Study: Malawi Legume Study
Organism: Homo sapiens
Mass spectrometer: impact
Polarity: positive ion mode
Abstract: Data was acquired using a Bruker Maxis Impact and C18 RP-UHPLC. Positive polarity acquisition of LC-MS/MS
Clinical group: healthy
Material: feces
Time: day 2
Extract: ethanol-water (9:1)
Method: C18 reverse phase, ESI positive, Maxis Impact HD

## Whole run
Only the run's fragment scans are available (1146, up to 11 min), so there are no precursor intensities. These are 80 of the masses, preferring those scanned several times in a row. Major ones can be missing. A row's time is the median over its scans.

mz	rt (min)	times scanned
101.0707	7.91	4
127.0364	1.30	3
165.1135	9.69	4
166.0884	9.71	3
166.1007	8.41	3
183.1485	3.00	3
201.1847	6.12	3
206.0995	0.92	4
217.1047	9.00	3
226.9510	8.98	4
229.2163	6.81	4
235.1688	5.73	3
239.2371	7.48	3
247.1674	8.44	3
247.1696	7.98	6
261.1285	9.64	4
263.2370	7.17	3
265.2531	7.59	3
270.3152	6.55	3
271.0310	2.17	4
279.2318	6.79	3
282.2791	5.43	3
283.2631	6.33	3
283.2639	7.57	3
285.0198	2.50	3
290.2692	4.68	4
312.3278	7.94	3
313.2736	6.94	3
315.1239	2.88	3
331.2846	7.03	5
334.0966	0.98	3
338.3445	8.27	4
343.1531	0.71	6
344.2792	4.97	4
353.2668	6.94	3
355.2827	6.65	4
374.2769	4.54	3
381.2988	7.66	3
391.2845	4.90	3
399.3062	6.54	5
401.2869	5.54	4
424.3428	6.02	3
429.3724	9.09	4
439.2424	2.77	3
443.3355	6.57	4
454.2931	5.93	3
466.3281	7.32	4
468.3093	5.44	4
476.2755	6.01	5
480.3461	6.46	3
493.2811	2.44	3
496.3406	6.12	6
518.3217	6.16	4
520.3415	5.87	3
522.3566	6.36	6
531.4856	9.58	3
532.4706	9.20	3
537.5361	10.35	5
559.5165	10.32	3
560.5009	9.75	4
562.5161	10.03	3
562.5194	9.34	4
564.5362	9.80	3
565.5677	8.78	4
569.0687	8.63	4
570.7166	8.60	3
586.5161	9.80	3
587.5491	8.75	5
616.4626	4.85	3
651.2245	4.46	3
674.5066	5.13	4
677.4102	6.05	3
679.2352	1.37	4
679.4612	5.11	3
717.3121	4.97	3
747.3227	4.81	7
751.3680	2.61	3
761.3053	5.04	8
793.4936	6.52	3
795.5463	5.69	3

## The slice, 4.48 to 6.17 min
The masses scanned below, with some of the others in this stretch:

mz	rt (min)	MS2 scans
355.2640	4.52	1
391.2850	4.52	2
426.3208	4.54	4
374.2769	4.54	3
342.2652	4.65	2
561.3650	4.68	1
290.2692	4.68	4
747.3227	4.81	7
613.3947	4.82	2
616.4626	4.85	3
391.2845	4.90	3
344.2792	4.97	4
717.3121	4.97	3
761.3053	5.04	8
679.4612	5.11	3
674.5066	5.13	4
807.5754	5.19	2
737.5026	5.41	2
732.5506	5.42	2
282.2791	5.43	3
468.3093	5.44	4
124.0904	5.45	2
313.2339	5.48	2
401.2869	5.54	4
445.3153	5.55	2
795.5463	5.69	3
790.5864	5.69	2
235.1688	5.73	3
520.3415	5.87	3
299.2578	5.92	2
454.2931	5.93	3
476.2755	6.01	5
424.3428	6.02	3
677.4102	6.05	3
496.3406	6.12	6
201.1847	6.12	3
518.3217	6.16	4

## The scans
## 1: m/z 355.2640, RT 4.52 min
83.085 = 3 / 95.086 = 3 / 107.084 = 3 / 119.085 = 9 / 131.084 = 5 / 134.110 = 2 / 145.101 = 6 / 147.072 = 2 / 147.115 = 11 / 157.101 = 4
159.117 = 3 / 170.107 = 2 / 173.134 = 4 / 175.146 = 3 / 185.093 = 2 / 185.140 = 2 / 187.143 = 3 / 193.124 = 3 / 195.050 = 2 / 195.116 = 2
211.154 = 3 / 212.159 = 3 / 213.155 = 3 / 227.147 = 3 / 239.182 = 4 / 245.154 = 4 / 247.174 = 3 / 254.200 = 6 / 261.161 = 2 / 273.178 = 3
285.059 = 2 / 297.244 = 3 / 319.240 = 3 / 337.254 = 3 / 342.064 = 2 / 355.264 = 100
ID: Ion formula C24H35O2+; adduct and structure open. Possibly formed in the source.

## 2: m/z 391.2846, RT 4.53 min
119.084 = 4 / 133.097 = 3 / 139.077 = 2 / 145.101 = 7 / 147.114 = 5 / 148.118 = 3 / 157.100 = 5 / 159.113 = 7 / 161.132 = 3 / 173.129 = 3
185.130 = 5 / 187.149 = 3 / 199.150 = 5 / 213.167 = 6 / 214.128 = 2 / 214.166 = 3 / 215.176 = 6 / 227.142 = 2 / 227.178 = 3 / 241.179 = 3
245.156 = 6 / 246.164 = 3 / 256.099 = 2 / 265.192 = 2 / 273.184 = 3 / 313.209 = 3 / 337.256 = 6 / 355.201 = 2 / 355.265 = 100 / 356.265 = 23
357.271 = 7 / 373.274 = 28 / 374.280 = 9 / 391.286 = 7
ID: Ion formula C24H39O4+; adduct and structure open. This scan alone may not settle the call. (p = 0.98).
Peak assignments:
- 145.101 = C11H13+
- 199.150 = C15H19+ (C9H20O4 lost)
- 355.265 = C24H35O2+ (2 H2O lost)
- 373.274 = C24H37O3+ (H2O lost)
- 391.286 = precursor

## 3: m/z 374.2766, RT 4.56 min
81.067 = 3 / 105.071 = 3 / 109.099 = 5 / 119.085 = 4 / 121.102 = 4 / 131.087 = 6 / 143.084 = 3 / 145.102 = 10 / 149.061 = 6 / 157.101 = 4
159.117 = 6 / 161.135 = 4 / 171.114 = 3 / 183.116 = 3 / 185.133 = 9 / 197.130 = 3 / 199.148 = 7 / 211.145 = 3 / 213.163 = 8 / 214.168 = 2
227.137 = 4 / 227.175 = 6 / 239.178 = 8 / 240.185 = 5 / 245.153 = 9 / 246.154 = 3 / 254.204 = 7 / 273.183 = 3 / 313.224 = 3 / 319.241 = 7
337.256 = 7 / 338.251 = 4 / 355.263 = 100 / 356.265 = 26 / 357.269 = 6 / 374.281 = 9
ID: Low-mass fragments fit 159.117 C12H15+, 145.102 C11H13+, 131.087 C10H11+.

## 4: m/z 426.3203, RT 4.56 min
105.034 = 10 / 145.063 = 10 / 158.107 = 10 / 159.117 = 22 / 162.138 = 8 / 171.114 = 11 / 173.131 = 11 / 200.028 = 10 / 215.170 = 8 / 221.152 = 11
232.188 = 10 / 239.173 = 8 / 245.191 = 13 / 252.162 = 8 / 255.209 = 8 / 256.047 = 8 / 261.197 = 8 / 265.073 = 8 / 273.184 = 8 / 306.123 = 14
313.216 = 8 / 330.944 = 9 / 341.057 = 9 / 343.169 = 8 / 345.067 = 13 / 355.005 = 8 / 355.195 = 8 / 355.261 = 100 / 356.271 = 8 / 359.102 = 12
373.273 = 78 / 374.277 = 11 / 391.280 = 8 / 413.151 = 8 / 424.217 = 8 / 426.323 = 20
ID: Tentatively cholic acid, CC(CCC(=O)O)C1CCC2C3C(O)CC4CC(O)CCC4(C)C3CC(O)C12C or a related isomer (C24H40O5, [M+NH4]+). (p = 0.58). Likely class: Steroids and steroid derivatives.
Candidates for C24H40O5 [M+NH4]+, with the chance of each:
- cholic acid, CC(CCC(=O)O)C1CCC2C3C(O)CC4CC(O)CCC4(C)C3CC(O)C12C (0.07)
- 1,3,12-Trihydroxycholan-24-oic acid, CC(CCC(=O)O)C1CCC2C3CCC4CC(O)CC(O)C4(C)C3CC(O)C12C (0.05)
- none of these (0.88)
Peak assignments:
- 105.034 = C7H5O+
- 159.117 = C12H15+
- 313.216 = C21H29O2+
- 355.261 = C24H35O2+
- 373.273 = C24H37O3+ (2 H2O + NH3 lost)
- 426.323 = precursor

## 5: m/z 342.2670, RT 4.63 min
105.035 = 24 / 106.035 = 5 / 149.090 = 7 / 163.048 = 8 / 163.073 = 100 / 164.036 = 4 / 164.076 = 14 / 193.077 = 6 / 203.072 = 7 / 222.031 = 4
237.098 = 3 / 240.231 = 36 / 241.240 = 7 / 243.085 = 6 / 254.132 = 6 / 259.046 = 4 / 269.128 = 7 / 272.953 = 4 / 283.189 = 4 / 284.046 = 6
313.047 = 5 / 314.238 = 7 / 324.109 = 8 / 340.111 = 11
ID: Ion formula probably C19H36NO4+. This scan alone may not settle the call. Some main peaks are unassigned, so the spectrum may be mixed.

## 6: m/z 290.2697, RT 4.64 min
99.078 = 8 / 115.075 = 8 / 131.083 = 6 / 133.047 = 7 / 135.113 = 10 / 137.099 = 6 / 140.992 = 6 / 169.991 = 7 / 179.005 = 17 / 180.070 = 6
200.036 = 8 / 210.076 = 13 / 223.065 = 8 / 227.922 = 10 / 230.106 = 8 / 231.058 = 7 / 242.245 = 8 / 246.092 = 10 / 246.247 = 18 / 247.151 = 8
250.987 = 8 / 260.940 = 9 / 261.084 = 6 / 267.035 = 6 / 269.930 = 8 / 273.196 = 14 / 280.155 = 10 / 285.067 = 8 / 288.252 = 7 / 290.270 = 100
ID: Ion formula probably C16H36NO3+. This scan alone may not settle the call.

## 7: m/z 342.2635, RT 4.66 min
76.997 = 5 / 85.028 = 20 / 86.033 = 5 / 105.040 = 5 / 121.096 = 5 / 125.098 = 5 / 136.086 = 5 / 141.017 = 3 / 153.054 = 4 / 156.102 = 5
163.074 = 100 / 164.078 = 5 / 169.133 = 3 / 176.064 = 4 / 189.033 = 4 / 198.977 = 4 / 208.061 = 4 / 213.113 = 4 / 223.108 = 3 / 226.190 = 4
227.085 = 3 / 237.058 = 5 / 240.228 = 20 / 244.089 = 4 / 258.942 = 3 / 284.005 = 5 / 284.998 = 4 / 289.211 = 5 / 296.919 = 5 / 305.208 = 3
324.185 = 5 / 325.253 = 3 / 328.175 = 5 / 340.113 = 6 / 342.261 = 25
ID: Ion formula probably C19H36NO4+. This scan alone may not settle the call. Some main peaks are unassigned, so the spectrum may be mixed.

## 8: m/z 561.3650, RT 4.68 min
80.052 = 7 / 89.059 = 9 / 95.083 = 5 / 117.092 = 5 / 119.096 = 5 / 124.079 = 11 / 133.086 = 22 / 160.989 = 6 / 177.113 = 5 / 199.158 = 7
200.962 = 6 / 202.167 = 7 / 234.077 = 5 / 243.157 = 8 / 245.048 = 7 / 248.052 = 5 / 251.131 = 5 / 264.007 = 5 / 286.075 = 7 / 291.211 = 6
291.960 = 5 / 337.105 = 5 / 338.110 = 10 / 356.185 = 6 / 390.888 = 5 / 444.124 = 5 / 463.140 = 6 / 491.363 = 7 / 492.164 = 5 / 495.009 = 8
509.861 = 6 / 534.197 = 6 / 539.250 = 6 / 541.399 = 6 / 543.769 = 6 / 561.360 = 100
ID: Low-mass fragments fit 89.059 C4H9O2+. Possible markers: 89.059 (polyethylene glycol unit).

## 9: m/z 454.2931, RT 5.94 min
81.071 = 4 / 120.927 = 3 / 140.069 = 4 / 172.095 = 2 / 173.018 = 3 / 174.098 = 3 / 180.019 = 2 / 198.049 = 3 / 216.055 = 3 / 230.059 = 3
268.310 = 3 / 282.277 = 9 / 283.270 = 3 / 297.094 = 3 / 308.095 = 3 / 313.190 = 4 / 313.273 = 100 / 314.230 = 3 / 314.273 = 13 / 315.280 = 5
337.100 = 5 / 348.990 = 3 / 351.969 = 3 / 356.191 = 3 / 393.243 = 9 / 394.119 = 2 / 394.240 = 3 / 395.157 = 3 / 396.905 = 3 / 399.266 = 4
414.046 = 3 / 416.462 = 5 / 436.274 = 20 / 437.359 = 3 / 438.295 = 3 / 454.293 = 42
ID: Lipid: LPE 16:0 (C21H44NO7P, [M+H]+).
Peak assignments:
- 313.273 = C19H37O3+ (C2H8NO4P lost)
- 393.243 = C19H38O6P+ (C2H7NO lost)
- 454.293 = precursor

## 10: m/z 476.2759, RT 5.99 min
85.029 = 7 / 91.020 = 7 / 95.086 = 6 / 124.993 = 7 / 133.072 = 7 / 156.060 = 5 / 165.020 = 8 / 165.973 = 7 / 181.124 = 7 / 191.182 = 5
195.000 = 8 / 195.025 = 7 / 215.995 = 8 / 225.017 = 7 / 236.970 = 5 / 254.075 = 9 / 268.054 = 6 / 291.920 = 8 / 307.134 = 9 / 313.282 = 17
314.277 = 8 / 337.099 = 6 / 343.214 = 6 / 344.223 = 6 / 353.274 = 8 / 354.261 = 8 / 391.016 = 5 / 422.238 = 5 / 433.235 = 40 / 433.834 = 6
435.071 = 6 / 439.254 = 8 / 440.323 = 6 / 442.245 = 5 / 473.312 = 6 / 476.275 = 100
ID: Elutes with scan 9, and together they fit one molecule, C21H44NO7P, as [M+H]+ there and [M+Na]+ here. So this ion is probably C21H44NNaO7P+.

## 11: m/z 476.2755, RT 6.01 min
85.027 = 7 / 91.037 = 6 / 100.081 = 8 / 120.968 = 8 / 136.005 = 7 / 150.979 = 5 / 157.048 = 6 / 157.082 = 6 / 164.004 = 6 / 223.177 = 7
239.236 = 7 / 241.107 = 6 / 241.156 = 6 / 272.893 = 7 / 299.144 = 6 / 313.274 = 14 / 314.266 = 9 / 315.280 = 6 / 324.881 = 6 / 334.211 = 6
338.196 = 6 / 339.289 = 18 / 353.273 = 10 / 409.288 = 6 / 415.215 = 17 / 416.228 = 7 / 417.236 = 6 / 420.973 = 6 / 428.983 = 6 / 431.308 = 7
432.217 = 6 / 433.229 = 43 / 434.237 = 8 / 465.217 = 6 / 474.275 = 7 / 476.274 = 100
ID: Elutes with scan 9, and together they fit one molecule, C21H44NO7P, as [M+H]+ there and [M+Na]+ here. That would make the ion C21H44NNaO7P+.

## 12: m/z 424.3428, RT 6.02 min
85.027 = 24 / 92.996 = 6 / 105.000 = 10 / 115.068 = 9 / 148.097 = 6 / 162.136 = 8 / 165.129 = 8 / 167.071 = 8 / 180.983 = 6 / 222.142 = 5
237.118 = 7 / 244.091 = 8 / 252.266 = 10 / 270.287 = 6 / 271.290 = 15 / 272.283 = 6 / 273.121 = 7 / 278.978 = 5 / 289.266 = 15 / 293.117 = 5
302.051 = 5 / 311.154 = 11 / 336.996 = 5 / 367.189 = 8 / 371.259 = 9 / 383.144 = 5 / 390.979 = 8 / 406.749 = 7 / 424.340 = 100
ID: Ion formula probably C25H46NO4+.

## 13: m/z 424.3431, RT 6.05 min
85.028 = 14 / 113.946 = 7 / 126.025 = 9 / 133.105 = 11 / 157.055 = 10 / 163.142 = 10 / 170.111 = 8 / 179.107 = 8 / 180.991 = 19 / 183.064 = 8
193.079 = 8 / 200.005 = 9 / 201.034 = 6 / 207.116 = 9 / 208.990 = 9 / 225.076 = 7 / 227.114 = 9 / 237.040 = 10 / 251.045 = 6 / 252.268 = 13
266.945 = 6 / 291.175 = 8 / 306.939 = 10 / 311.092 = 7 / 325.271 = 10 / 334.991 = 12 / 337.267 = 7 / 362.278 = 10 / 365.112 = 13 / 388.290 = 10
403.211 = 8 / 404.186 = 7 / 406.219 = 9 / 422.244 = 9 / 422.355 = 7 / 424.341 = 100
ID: Ion formula probably C25H46NO4+. This scan alone may not settle the call.

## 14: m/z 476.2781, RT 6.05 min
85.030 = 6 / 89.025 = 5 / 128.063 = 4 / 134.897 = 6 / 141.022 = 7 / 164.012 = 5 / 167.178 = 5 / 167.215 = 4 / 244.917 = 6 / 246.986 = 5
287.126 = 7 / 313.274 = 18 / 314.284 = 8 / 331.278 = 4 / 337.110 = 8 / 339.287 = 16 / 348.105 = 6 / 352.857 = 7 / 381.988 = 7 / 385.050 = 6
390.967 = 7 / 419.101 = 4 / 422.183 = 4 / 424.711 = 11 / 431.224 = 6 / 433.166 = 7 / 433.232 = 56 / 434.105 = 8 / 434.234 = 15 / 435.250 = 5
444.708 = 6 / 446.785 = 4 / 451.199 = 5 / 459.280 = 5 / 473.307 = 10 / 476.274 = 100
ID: Comes out with scan 9, and the two masses fit one molecule, C21H44NO7P, as [M+H]+ there and [M+Na]+ here. A weak lead: LPE 16:0, C21H44NO7P, [M+Na]+.

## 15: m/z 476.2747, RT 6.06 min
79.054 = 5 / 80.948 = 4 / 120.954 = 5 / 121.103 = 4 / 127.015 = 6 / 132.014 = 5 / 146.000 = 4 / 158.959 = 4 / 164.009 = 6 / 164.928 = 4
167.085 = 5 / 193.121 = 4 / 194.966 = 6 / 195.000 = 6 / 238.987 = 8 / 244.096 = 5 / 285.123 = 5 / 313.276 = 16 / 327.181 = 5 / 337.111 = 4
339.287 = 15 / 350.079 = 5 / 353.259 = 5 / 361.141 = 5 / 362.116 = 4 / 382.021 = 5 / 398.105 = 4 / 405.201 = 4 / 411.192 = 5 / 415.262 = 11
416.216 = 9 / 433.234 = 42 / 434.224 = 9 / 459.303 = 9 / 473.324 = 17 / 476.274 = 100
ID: Elutes with scan 9, and together they fit one molecule, C21H44NO7P, as [M+H]+ there and [M+Na]+ here. A weak lead: LPE 16:0, C21H44NO7P, [M+Na]+. (p = 0.59).
Peak assignments:
- 79.054 = C6H7+
- 146.000 = C4H5NO3P+
- 164.009 = C2H8NNaO4P+
- 167.085 = C13H11+
- 193.121 = C10H18NaO2+
- 194.966 = C2H5NaO7P+
- 285.123 = C12H23NaO4P+ (C9H21NO3 lost)
- 313.276 = C19H37O3+ (C2H7NNaO4P lost)
- 339.287 = C19H40NaO3+ (C2H4NO4P lost)
- 361.141 = C14H27NaO7P+ (C7H17N lost)
- 405.201 = C17H35NaO7P+ (C4H9N lost)
- 415.262 = C20H41NaO5P+ (CH3NO2 lost)
- 416.216 = C18H36NNaO6P+ (C3H8O lost)
- 433.234 = C19H39NaO7P+ (C2H5N lost)
- 476.274 = precursor

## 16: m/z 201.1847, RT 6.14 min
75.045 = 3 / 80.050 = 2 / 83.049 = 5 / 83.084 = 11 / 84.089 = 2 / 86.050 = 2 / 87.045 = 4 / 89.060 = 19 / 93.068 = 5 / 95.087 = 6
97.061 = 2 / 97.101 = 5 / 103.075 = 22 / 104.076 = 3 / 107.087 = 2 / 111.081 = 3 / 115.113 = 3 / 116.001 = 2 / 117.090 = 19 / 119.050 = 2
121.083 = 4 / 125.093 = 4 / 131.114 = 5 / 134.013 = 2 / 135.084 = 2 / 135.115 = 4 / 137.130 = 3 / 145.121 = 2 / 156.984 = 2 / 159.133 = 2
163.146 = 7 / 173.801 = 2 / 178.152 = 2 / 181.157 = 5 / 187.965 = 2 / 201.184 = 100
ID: Ion formula C12H25O2+; adduct and structure open. This scan alone may not settle the call.

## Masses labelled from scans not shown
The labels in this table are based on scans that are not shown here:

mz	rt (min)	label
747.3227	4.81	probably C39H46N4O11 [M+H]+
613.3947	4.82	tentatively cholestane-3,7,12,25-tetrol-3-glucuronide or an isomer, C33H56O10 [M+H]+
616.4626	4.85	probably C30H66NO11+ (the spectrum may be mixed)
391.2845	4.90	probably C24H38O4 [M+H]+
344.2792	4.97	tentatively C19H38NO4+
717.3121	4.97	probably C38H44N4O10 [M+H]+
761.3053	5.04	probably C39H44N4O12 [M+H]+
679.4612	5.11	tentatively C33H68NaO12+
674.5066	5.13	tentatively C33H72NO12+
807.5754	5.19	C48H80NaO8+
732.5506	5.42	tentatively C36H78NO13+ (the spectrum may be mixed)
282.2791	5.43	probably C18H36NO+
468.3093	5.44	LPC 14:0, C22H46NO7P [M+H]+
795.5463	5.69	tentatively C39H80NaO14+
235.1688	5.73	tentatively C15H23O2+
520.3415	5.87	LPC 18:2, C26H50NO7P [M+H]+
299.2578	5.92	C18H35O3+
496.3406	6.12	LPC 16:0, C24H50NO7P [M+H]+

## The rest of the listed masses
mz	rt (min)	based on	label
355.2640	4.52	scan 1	probably C24H35O2+
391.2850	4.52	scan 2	probably C24H39O4+
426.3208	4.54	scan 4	tentatively cholic acid or an isomer, C24H40O5 [M+NH4]+
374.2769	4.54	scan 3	unlabelled
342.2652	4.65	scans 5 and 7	tentatively C19H36NO4+ (the spectrum may be mixed)
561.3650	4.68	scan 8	unlabelled
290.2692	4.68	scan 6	tentatively C16H36NO3+
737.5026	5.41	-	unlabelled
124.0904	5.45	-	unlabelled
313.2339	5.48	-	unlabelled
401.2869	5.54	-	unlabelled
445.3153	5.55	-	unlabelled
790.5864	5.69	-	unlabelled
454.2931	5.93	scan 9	LPE 16:0, C21H44NO7P [M+H]+
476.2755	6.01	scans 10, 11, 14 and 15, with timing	probably [M+Na]+ of the molecule that gives 454.2931 (LPE 16:0)
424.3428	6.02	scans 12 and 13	tentatively C25H46NO4+
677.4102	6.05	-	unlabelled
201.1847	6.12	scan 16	probably C12H25O2+
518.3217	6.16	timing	probably [M+Na]+ of the molecule that gives 496.3406 (LPC 16:0)

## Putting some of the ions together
- At 5.93 min, 2 masses probably come from one molecule, LPE 16:0 (C21H44NO7P): 454.2931 [M+H]+ and 476.2755 [M+Na]+.
- At 6.12 min, 2 masses probably come from one molecule, LPC 16:0 (C24H50NO7P): 496.3406 [M+H]+ and 518.3217 [M+Na]+.